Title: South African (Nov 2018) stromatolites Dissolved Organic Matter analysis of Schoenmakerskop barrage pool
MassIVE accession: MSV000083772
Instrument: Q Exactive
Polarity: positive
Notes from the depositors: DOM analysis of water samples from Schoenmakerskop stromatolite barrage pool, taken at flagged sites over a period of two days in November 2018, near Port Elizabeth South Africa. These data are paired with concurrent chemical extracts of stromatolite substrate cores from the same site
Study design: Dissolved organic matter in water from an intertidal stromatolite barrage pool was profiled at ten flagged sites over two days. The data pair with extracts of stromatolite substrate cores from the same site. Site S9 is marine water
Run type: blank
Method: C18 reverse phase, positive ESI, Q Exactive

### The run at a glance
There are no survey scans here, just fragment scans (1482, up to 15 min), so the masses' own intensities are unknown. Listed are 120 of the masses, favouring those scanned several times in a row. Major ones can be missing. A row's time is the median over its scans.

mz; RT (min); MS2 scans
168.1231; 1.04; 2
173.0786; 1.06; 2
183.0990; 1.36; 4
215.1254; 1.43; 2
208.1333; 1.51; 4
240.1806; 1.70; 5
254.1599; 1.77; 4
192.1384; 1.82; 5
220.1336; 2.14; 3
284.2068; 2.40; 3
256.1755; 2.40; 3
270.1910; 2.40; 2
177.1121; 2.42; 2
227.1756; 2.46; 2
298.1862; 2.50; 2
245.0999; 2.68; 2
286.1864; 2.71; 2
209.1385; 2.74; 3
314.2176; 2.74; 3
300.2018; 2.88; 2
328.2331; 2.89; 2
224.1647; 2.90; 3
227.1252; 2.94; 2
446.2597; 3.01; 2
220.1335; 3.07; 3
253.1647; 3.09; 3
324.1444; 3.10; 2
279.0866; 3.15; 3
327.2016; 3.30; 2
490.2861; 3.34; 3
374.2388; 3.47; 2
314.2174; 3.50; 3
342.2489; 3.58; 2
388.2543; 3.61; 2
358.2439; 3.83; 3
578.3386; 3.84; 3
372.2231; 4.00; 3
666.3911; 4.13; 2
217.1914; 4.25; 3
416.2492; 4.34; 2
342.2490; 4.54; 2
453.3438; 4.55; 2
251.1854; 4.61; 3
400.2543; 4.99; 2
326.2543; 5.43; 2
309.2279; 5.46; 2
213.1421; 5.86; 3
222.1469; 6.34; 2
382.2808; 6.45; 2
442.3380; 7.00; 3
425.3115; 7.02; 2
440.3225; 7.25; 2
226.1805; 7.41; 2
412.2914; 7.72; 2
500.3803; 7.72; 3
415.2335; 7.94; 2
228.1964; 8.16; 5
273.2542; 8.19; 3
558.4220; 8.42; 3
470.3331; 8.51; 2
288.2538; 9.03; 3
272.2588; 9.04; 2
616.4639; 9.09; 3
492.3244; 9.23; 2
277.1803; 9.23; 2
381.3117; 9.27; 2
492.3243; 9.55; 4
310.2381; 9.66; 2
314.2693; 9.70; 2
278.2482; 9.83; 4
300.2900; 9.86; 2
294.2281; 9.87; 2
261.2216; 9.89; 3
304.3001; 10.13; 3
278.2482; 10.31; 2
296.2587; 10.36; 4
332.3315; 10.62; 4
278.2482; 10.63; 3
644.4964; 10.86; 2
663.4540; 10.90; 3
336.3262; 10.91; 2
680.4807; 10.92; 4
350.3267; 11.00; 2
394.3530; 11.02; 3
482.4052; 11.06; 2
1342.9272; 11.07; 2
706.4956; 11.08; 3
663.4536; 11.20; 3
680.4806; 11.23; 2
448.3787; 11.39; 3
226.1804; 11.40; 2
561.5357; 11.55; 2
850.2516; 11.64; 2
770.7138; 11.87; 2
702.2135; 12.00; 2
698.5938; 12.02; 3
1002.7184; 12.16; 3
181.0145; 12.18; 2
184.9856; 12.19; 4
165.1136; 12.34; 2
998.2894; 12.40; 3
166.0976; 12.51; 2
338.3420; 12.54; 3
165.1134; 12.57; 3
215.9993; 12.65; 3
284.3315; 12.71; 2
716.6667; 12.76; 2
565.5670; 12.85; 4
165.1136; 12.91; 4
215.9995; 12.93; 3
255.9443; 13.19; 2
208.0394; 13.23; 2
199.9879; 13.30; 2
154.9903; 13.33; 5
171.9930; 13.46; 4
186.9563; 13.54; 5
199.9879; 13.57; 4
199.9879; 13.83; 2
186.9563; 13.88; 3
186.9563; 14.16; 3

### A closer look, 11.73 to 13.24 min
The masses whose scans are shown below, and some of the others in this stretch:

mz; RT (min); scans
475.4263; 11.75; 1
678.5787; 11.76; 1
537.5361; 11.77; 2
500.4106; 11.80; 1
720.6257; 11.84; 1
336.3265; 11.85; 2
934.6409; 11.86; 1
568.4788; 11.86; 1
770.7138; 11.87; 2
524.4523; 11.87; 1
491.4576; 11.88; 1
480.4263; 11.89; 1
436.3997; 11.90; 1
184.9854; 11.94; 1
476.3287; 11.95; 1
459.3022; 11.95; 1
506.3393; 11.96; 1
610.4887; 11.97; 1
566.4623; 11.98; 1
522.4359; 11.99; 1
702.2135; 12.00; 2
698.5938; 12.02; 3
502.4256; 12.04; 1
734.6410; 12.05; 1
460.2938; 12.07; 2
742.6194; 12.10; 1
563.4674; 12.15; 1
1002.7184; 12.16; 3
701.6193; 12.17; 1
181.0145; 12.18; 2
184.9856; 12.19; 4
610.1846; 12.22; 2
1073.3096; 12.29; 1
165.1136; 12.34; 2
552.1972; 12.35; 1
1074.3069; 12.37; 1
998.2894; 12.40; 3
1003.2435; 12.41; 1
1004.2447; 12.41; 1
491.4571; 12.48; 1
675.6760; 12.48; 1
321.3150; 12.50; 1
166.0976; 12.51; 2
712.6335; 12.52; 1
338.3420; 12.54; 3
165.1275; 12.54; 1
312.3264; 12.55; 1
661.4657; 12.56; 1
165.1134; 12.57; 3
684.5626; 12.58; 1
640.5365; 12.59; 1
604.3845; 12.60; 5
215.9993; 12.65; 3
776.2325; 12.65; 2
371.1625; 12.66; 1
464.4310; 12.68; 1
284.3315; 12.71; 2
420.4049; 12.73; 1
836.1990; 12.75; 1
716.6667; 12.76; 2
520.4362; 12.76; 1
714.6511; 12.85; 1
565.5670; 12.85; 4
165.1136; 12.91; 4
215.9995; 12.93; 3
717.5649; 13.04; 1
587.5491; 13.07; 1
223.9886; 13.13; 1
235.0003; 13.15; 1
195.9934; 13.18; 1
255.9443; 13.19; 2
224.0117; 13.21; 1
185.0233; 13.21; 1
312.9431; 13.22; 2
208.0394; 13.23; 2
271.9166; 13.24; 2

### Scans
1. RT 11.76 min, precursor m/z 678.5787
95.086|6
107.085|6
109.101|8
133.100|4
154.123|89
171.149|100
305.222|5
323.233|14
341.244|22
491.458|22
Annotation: Small ions: 171.149 C9H19N2O+, 154.123 C9H16NO+, 109.101 C8H13+, 107.085 C8H11+, 95.086 C7H11+. Candidate ion formulas, none certain: C40H76N3O5+, score 0.24. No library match.

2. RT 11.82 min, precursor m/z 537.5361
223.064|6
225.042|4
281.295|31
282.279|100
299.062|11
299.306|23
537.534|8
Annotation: Assigned product ions: 299.306 C18H39N2O+, 282.279 C18H36NO+, 281.295 C18H37N2+. Likely N-[2-(hexadecanoylamino)ethyl]hexadecanamide, CCCCCCCCCCCCCCCC(=O)NCCNC(=O)CCCCCCCCCCCCCCC or a close isomer (C34H68N2O2, [M+H]+). (p = 0.73) Class: Fatty Acyls.

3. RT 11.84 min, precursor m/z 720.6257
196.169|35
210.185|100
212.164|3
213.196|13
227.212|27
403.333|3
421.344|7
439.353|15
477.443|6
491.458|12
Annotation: Candidate ion formulas, none certain: C43H82N3O5+, score 0.30. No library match.

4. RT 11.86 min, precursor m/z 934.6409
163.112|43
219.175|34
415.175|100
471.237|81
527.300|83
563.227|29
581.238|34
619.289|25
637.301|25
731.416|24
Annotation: Peaks explained: 527.300 C31H43O7+, 471.237 C27H35O7+, 415.175 C23H27O7+, 163.112 C11H15O+. [M+NH4]+ of C56H84O10, probably CC(C)(C)c1cc(CCC(=O)OCC(CO)(COC(=O)CCc2cc(C(C)(C)C)c(O)c(C(C)(C)C)c2)COC(=O)CCc2cc(C(C)(C)C)c(O)c(C(C)(C)C)c2)cc(C(C)(C)C)c1O. (p = 0.74).
Possible structures for C56H84O10 [M+NH4]+ (probability): CC(C)(C)c1cc(CCC(=O)OCC(CO)(COC(=O)CCc2cc(C(C)(C)C)c(O)c(C(C)(C)C)c2)COC(=O)CCc2cc(C(C)(C)C)c(O)c(C(C)(C)C)c2)cc(C(C)(C)C)c1O: 0.74; none of these: 0.26

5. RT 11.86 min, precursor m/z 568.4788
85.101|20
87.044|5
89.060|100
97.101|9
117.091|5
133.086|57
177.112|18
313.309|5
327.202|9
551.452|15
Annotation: Neutral losses: NH3 to 551.452. Peaks explained: 551.452 C30H63O8+, 327.202 C14H31O8+, 117.091 C6H13O2+, 97.101 C7H13+, 87.044 C4H7O2+, 85.101 C6H13+. [M+NH4]+ of C30H62O8; a weak lead is CCCCCCCCCCCCCCCCOCCOCCOCCOCCOCCOCCOCCO or something close to it. (p = 0.70)

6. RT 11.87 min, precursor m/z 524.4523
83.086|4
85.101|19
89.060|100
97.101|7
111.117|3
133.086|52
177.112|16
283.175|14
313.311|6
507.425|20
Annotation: Neutral losses: NH3 to 507.425. Assigned ions: 507.425 C28H59O7+, 283.175 C12H27O7+, 97.101 C7H13+, 85.101 C6H13+. [M+NH4]+ of C28H58O7; a weak lead is CCCCCCCCCCCCCCCCOCCOCCOCCOCCOCCOCCO or something close to it. (p = 0.57) Class: Organooxygen compounds.

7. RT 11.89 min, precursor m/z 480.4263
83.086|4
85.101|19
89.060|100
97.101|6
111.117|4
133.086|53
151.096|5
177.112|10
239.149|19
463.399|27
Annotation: Neutral losses: NH3 to 463.399. Fragment formulas: 463.399 C26H55O6+, 239.149 C10H23O6+, 151.096 C6H15O4+, 97.101 C7H13+, 85.101 C6H13+, 83.086 C6H11+. [M+NH4]+ of C26H54O6; a weak lead is 2-[2-[2-[2-(2-hexadecoxyethoxy)ethoxy]ethoxy]ethoxy]ethanol, CCCCCCCCCCCCCCCCOCCOCCOCCOCCOCCO or something close to it. (p = 0.69) Class: Organooxygen compounds.

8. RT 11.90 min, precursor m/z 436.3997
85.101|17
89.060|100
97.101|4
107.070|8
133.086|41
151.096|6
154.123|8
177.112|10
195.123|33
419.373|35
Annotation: Neutral losses: NH3 to 419.373. Assigned product ions: 419.373 C24H51O5+, 195.123 C8H19O5+. Likely 2-[2-[2-(2-hexadecoxyethoxy)ethoxy]ethoxy]ethanol, CCCCCCCCCCCCCCCCOCCOCCOCCOCCO or a close isomer (C24H50O5, [M+NH4]+). (p = 0.72) Class: Organooxygen compounds.

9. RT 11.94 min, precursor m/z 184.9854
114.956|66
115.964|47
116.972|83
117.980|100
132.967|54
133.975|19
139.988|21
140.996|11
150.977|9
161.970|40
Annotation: Likely inorganic or metal-containing ion. (p = 0.80)

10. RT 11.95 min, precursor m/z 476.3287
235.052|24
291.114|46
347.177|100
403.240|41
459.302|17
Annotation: Neutral losses: NH3 to 459.302. [M+NH4]+ of C28H43O3P; best candidate, uncertain: bis(2,4-ditert-butylphenyl) hydrogen phosphite, CC(C)(C)c1ccc(OP(O)Oc2ccc(C(C)(C)C)cc2C(C)(C)C)c(C(C)(C)C)c1. (p = 0.57). Class: Benzene and substituted derivatives.
Possible structures for C28H43O3P [M+NH4]+ (probability): bis(2,4-ditert-butylphenyl) hydrogen phosphite, CC(C)(C)c1ccc(OP(O)Oc2ccc(C(C)(C)C)cc2C(C)(C)C)c(C(C)(C)C)c1: 0.57; none of these: 0.43

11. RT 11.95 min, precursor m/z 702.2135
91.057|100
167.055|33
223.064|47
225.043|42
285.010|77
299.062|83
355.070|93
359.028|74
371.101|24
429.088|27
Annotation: Likely siloxane background ion. (p = 0.95)

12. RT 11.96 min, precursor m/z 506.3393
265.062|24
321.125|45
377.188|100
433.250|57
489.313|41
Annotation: Neutral losses: NH3 to 489.313. Assigned product ions: 489.313 C29H46O4P+, 433.250 C25H38O4P+, 377.188 C21H30O4P+, 321.125 C17H22O4P+. [M+NH4]+ of C29H45O4P; best candidate, uncertain: bis(2,4-ditert-butylphenyl) methyl phosphate, COP(=O)(Oc1ccc(C(C)(C)C)cc1C(C)(C)C)Oc1ccc(C(C)(C)C)cc1C(C)(C)C. (p = 0.64).
Possible structures for C29H45O4P [M+NH4]+ (probability): bis(2,4-ditert-butylphenyl) methyl phosphate, COP(=O)(Oc1ccc(C(C)(C)C)cc1C(C)(C)C)Oc1ccc(C(C)(C)C)cc1C(C)(C)C: 0.64; none of these: 0.36

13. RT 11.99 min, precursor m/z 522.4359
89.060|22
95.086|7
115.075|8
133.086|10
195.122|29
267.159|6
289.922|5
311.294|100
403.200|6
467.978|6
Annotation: Peaks explained: 195.122 C8H19O5+, 115.075 C6H11O2+, 95.086 C7H11+. Ion formula C28H60NO7+; adduct and structure open. Much of the strong signal is not assigned to this ion.

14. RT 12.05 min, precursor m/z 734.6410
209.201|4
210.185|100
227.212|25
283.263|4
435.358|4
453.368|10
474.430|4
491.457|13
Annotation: Candidate ion formulas, none certain: C44H84N3O5+, score 0.33. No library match.

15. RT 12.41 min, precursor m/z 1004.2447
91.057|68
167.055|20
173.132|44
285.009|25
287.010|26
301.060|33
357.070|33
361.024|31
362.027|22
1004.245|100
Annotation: Small ions: 173.132 C13H17+. Formula: undetermined. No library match.

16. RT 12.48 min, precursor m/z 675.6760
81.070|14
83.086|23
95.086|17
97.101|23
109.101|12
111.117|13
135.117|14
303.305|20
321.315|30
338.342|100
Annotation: Fragments: 338.342 C22H44NO+, 321.315 C22H41O+, 97.101 C7H13+, 83.086 C6H11+. Ion formula C44H87N2O2+; adduct and structure open. (p = 0.99) Class: Fatty Acyls.

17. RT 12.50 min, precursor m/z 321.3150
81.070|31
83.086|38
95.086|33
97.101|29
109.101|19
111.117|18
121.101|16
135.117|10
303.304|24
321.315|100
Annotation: Assigned product ions: 97.101 C7H13+, 95.086 C7H11+, 83.086 C6H11+, 81.070 C6H9+. Ion formula C22H41O+; adduct and structure open. (p = 1.00) Class: Fatty Acyls. May be an in-source fragment.

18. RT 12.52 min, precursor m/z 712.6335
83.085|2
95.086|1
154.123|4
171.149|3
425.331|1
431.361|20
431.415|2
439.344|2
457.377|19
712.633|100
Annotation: Small ions: 171.149 C9H19N2O+, 154.123 C9H16NO+, 95.086 C7H11+, 83.085 C6H11+. Formula: undetermined. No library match.

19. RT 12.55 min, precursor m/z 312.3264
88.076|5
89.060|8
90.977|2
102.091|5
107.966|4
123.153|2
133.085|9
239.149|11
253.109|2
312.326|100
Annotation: Fragment formulas: 102.091 C5H12NO+, 88.076 C4H10NO+. C20H42NO+; most likely C20H41NO as [M+H]+. No structure assigned.

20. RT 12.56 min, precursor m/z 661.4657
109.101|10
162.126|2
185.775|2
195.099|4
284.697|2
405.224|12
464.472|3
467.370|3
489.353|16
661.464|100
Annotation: Ion formula C37H66NaO8+; adduct and structure open. (p = 0.96) Class: Glycerolipids. This scan alone may not settle the call.

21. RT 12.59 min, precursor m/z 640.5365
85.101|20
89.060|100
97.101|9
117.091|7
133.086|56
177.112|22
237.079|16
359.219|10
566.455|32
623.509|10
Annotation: Peaks explained: 623.509 C34H71O9+, 117.091 C6H13O2+, 97.101 C7H13+, 85.101 C6H13+. [M+NH4]+ of C34H70O9; a weak lead is CCCCCCCCCCCCCCCCCCOCCOCCOCCOCCOCCOCCOCCOCCO or something close to it. (p = 0.61) Class: Organooxygen compounds.

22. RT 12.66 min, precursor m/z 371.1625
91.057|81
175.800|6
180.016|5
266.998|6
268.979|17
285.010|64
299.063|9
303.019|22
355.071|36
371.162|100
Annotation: Likely siloxane background ion. (p = 0.95)

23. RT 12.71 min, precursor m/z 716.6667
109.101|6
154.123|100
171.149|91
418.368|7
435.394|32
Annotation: Small ions: 171.149 C9H19N2O+, 154.123 C9H16NO+, 109.101 C8H13+. Candidate ion formulas, none certain: C45H86N3O3+, score 0.42. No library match.

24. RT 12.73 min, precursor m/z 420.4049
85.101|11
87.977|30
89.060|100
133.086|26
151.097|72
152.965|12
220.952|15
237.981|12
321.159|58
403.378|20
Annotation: Fragment formulas: 403.378 C24H51O4+, 151.097 C6H15O4+, 85.101 C6H13+. C24H54NO4+; most likely C24H50O4 as [M+NH4]+. No structure assigned. (p = 0.96). Class: Organooxygen compounds.
Possible structures for C24H50O4 [M+NH4]+ (probability): 2-[2-(2-octadecoxyethoxy)ethoxy]ethanol, CCCCCCCCCCCCCCCCCCOCCOCCOCCO: 0.48; none of these: 0.52

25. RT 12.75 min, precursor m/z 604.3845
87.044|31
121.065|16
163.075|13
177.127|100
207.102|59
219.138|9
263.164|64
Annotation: Fragment formulas: 263.164 C16H23O3+, 207.102 C12H15O3+, 177.127 C12H17O+, 87.044 C4H7O2+. [M+NH4]+ of C34H50O8, probably Cc1cc(CCC(=O)OCCOCCOCCOC(=O)CCc2cc(C)c(O)c(C(C)(C)C)c2)cc(C(C)(C)C)c1O. (p = 0.85). Class: Benzene and substituted derivatives.
Possible structures for C34H50O8 [M+NH4]+ (probability): Cc1cc(CCC(=O)OCCOCCOCCOC(=O)CCc2cc(C)c(O)c(C(C)(C)C)c2)cc(C(C)(C)C)c1O: 0.85; none of these: 0.15

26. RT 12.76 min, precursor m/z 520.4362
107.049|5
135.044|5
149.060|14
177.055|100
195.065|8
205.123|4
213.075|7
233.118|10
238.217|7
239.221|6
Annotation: Assigned product ions: 233.118 C14H17O3+, 195.065 C10H11O4+, 177.055 C10H9O3+, 149.060 C9H9O2+. C32H58NO4+; most likely C32H54O4 as [M+NH4]+. No structure assigned. (p = 0.92)

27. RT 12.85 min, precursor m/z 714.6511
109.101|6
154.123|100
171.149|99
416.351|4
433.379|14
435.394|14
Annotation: Candidate ion formulas, none certain: C45H84N3O3+, score 0.54. Top candidate: [M+H]+ of C45H83N3O3. Under C45H84N3O3+: assigned product ions: 435.394 C27H51N2O2+, 433.379 C27H49N2O2+, 171.149 C9H19N2O+, 154.123 C9H16NO+. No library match.

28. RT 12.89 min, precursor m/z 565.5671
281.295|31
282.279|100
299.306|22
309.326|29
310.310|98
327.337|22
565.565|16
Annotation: Assigned product ions: 310.310 C20H40NO+, 309.326 C20H41N2+, 282.279 C18H36NO+, 281.295 C18H37N2+. Likely N-[2-(hexadecanoylamino)ethyl]octadecanamide, CCCCCCCCCCCCCCCCCC(=O)NCCNC(=O)CCCCCCCCCCCCCCC or a close isomer (C36H72N2O2, [M+H]+). (p = 0.73)

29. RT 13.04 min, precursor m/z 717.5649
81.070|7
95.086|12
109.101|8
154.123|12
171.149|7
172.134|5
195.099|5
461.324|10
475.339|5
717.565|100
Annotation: Peaks explained: 475.339 C27H48NaO5+, 461.324 C26H46NaO5+, 195.099 C9H16NaO3+, 109.101 C8H13+, 95.086 C7H11+, 81.070 C6H9+. Tentative composition C42H78NaO7+. (p = 0.81)

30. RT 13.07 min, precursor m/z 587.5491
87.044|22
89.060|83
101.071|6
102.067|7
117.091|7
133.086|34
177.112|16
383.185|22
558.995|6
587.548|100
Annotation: Small ions: 133.086 C6H13O3+, 101.071 C4H9N2O+, 89.060 C4H9O2+, 87.044 C4H7O2+. Formula: undetermined. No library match.

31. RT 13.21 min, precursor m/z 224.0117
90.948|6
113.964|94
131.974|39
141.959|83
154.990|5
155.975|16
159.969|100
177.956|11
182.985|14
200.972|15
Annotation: Likely inorganic or metal-containing ion. (p = 0.80)

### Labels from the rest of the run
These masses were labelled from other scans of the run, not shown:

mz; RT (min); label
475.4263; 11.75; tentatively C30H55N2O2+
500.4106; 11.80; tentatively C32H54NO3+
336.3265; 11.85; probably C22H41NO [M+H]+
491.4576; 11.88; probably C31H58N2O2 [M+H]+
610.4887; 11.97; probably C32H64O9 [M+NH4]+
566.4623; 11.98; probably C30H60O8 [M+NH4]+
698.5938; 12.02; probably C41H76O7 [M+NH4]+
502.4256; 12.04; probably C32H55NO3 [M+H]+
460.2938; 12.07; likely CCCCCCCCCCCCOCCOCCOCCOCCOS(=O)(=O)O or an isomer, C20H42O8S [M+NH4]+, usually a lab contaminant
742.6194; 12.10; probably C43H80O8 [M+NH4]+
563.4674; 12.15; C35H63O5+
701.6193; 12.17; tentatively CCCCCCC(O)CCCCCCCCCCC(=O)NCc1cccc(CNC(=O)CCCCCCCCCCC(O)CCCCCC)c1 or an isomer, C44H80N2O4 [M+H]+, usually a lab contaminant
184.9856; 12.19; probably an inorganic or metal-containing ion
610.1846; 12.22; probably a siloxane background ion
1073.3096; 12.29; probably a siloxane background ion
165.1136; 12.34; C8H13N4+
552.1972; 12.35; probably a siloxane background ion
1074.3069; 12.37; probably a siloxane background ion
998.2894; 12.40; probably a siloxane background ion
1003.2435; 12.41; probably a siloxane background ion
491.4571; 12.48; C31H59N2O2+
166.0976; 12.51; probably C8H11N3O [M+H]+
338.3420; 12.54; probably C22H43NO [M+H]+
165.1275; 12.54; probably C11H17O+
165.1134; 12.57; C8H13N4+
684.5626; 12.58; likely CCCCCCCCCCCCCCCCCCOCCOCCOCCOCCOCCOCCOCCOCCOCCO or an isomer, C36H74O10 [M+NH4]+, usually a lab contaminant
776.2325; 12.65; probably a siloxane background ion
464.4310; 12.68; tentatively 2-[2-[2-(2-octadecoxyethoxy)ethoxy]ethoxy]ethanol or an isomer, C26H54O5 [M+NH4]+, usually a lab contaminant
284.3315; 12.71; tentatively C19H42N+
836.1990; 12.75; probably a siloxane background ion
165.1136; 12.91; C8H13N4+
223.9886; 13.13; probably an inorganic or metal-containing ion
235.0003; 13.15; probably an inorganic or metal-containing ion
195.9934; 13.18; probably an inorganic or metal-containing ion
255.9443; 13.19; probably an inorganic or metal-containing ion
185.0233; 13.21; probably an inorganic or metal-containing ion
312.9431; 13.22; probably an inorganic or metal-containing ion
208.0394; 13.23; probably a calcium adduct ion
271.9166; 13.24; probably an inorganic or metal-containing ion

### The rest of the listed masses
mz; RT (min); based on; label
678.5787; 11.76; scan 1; unknown
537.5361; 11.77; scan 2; likely N-[2-(hexadecanoylamino)ethyl]hexadecanamide or an isomer, C34H68N2O2 [M+H]+, usually a lab contaminant
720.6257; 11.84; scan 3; unknown
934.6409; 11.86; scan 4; likely CC(C)(C)c1cc(CCC(=O)OCC(CO)(COC(=O)CCc2cc(C(C)(C)C)c(O)c(C(C)(C)C)c2)COC(=O)CCc2cc(C(C)(C)C)c(O)c(C(C)(C)C)c2)cc(C(C)(C)C)c1O, C56H84O10 [M+NH4]+, usually a lab contaminant
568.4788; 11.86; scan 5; tentatively CCCCCCCCCCCCCCCCOCCOCCOCCOCCOCCOCCOCCO or an isomer, C30H62O8 [M+NH4]+, usually a lab contaminant
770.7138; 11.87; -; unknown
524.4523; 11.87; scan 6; tentatively CCCCCCCCCCCCCCCCOCCOCCOCCOCCOCCOCCO or an isomer, C28H58O7 [M+NH4]+, usually a lab contaminant
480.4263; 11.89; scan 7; tentatively 2-[2-[2-[2-(2-hexadecoxyethoxy)ethoxy]ethoxy]ethoxy]ethanol or an isomer, C26H54O6 [M+NH4]+, usually a lab contaminant
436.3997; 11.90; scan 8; likely 2-[2-[2-(2-hexadecoxyethoxy)ethoxy]ethoxy]ethanol or an isomer, C24H50O5 [M+NH4]+, usually a lab contaminant
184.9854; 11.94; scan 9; probably an inorganic or metal-containing ion
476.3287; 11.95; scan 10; tentatively bis(2,4-ditert-butylphenyl) hydrogen phosphite, C28H43O3P [M+NH4]+, usually a lab contaminant
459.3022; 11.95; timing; probably [M+H]+ of the molecule that gives 476.3287 (C28H43O3P), usually a lab contaminant
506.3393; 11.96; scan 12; tentatively bis(2,4-ditert-butylphenyl) methyl phosphate, C29H45O4P [M+NH4]+, usually a lab contaminant
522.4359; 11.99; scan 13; probably C28H60NO7+ (the spectrum may be mixed)
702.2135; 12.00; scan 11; probably a siloxane background ion
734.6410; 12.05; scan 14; unknown
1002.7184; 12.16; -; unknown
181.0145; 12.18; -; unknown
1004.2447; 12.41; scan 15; unknown
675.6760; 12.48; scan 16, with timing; probably [2M+H]+ of the molecule that gives 338.3420 (C22H43NO)
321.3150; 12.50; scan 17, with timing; probably [M+H-NH3]+ of the molecule that gives 338.3420 (C22H43NO)
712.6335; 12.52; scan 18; unknown
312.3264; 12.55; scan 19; probably C20H41NO [M+H]+
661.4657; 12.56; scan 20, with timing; probably C37H66NaO8+, though it may just be [M+K]+ of the molecule that gives 640.5365 (tentatively CCCCCCCCCCCCCCCCCCOCCOCCOCCOCCOCCOCCOCCOCCO or an isomer), usually a lab contaminant
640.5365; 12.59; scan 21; tentatively CCCCCCCCCCCCCCCCCCOCCOCCOCCOCCOCCOCCOCCOCCO or an isomer, C34H70O9 [M+NH4]+, usually a lab contaminant
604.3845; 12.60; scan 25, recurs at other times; likely Cc1cc(CCC(=O)OCCOCCOCCOC(=O)CCc2cc(C)c(O)c(C(C)(C)C)c2)cc(C(C)(C)C)c1O, C34H50O8 [M+NH4]+, usually a lab contaminant (perhaps background, or a peak's tail)
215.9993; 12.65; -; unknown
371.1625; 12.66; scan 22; probably a siloxane background ion
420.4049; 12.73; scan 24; probably C24H50O4 [M+NH4]+
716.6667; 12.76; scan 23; unknown
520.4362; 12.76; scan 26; probably C32H54O4 [M+NH4]+
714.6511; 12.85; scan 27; unknown
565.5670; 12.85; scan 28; likely N-[2-(hexadecanoylamino)ethyl]octadecanamide or an isomer, C36H72N2O2 [M+H]+, usually a lab contaminant
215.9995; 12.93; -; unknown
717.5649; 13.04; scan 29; tentatively C42H78NaO7+
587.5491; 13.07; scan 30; unknown
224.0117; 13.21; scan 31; probably an inorganic or metal-containing ion

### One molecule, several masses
- At 11.95 min, 2 masses probably come from one molecule, tentatively bis(2,4-ditert-butylphenyl) hydrogen phosphite (C28H43O3P), usually a lab contaminant: 476.3287 [M+NH4]+ and 459.3022 [M+H]+.
- At 12.54 min, 3 masses probably come from one molecule, C22H43NO: 338.3420 [M+H]+, 675.6760 [2M+H]+ and 321.3150 [M+H-NH3]+.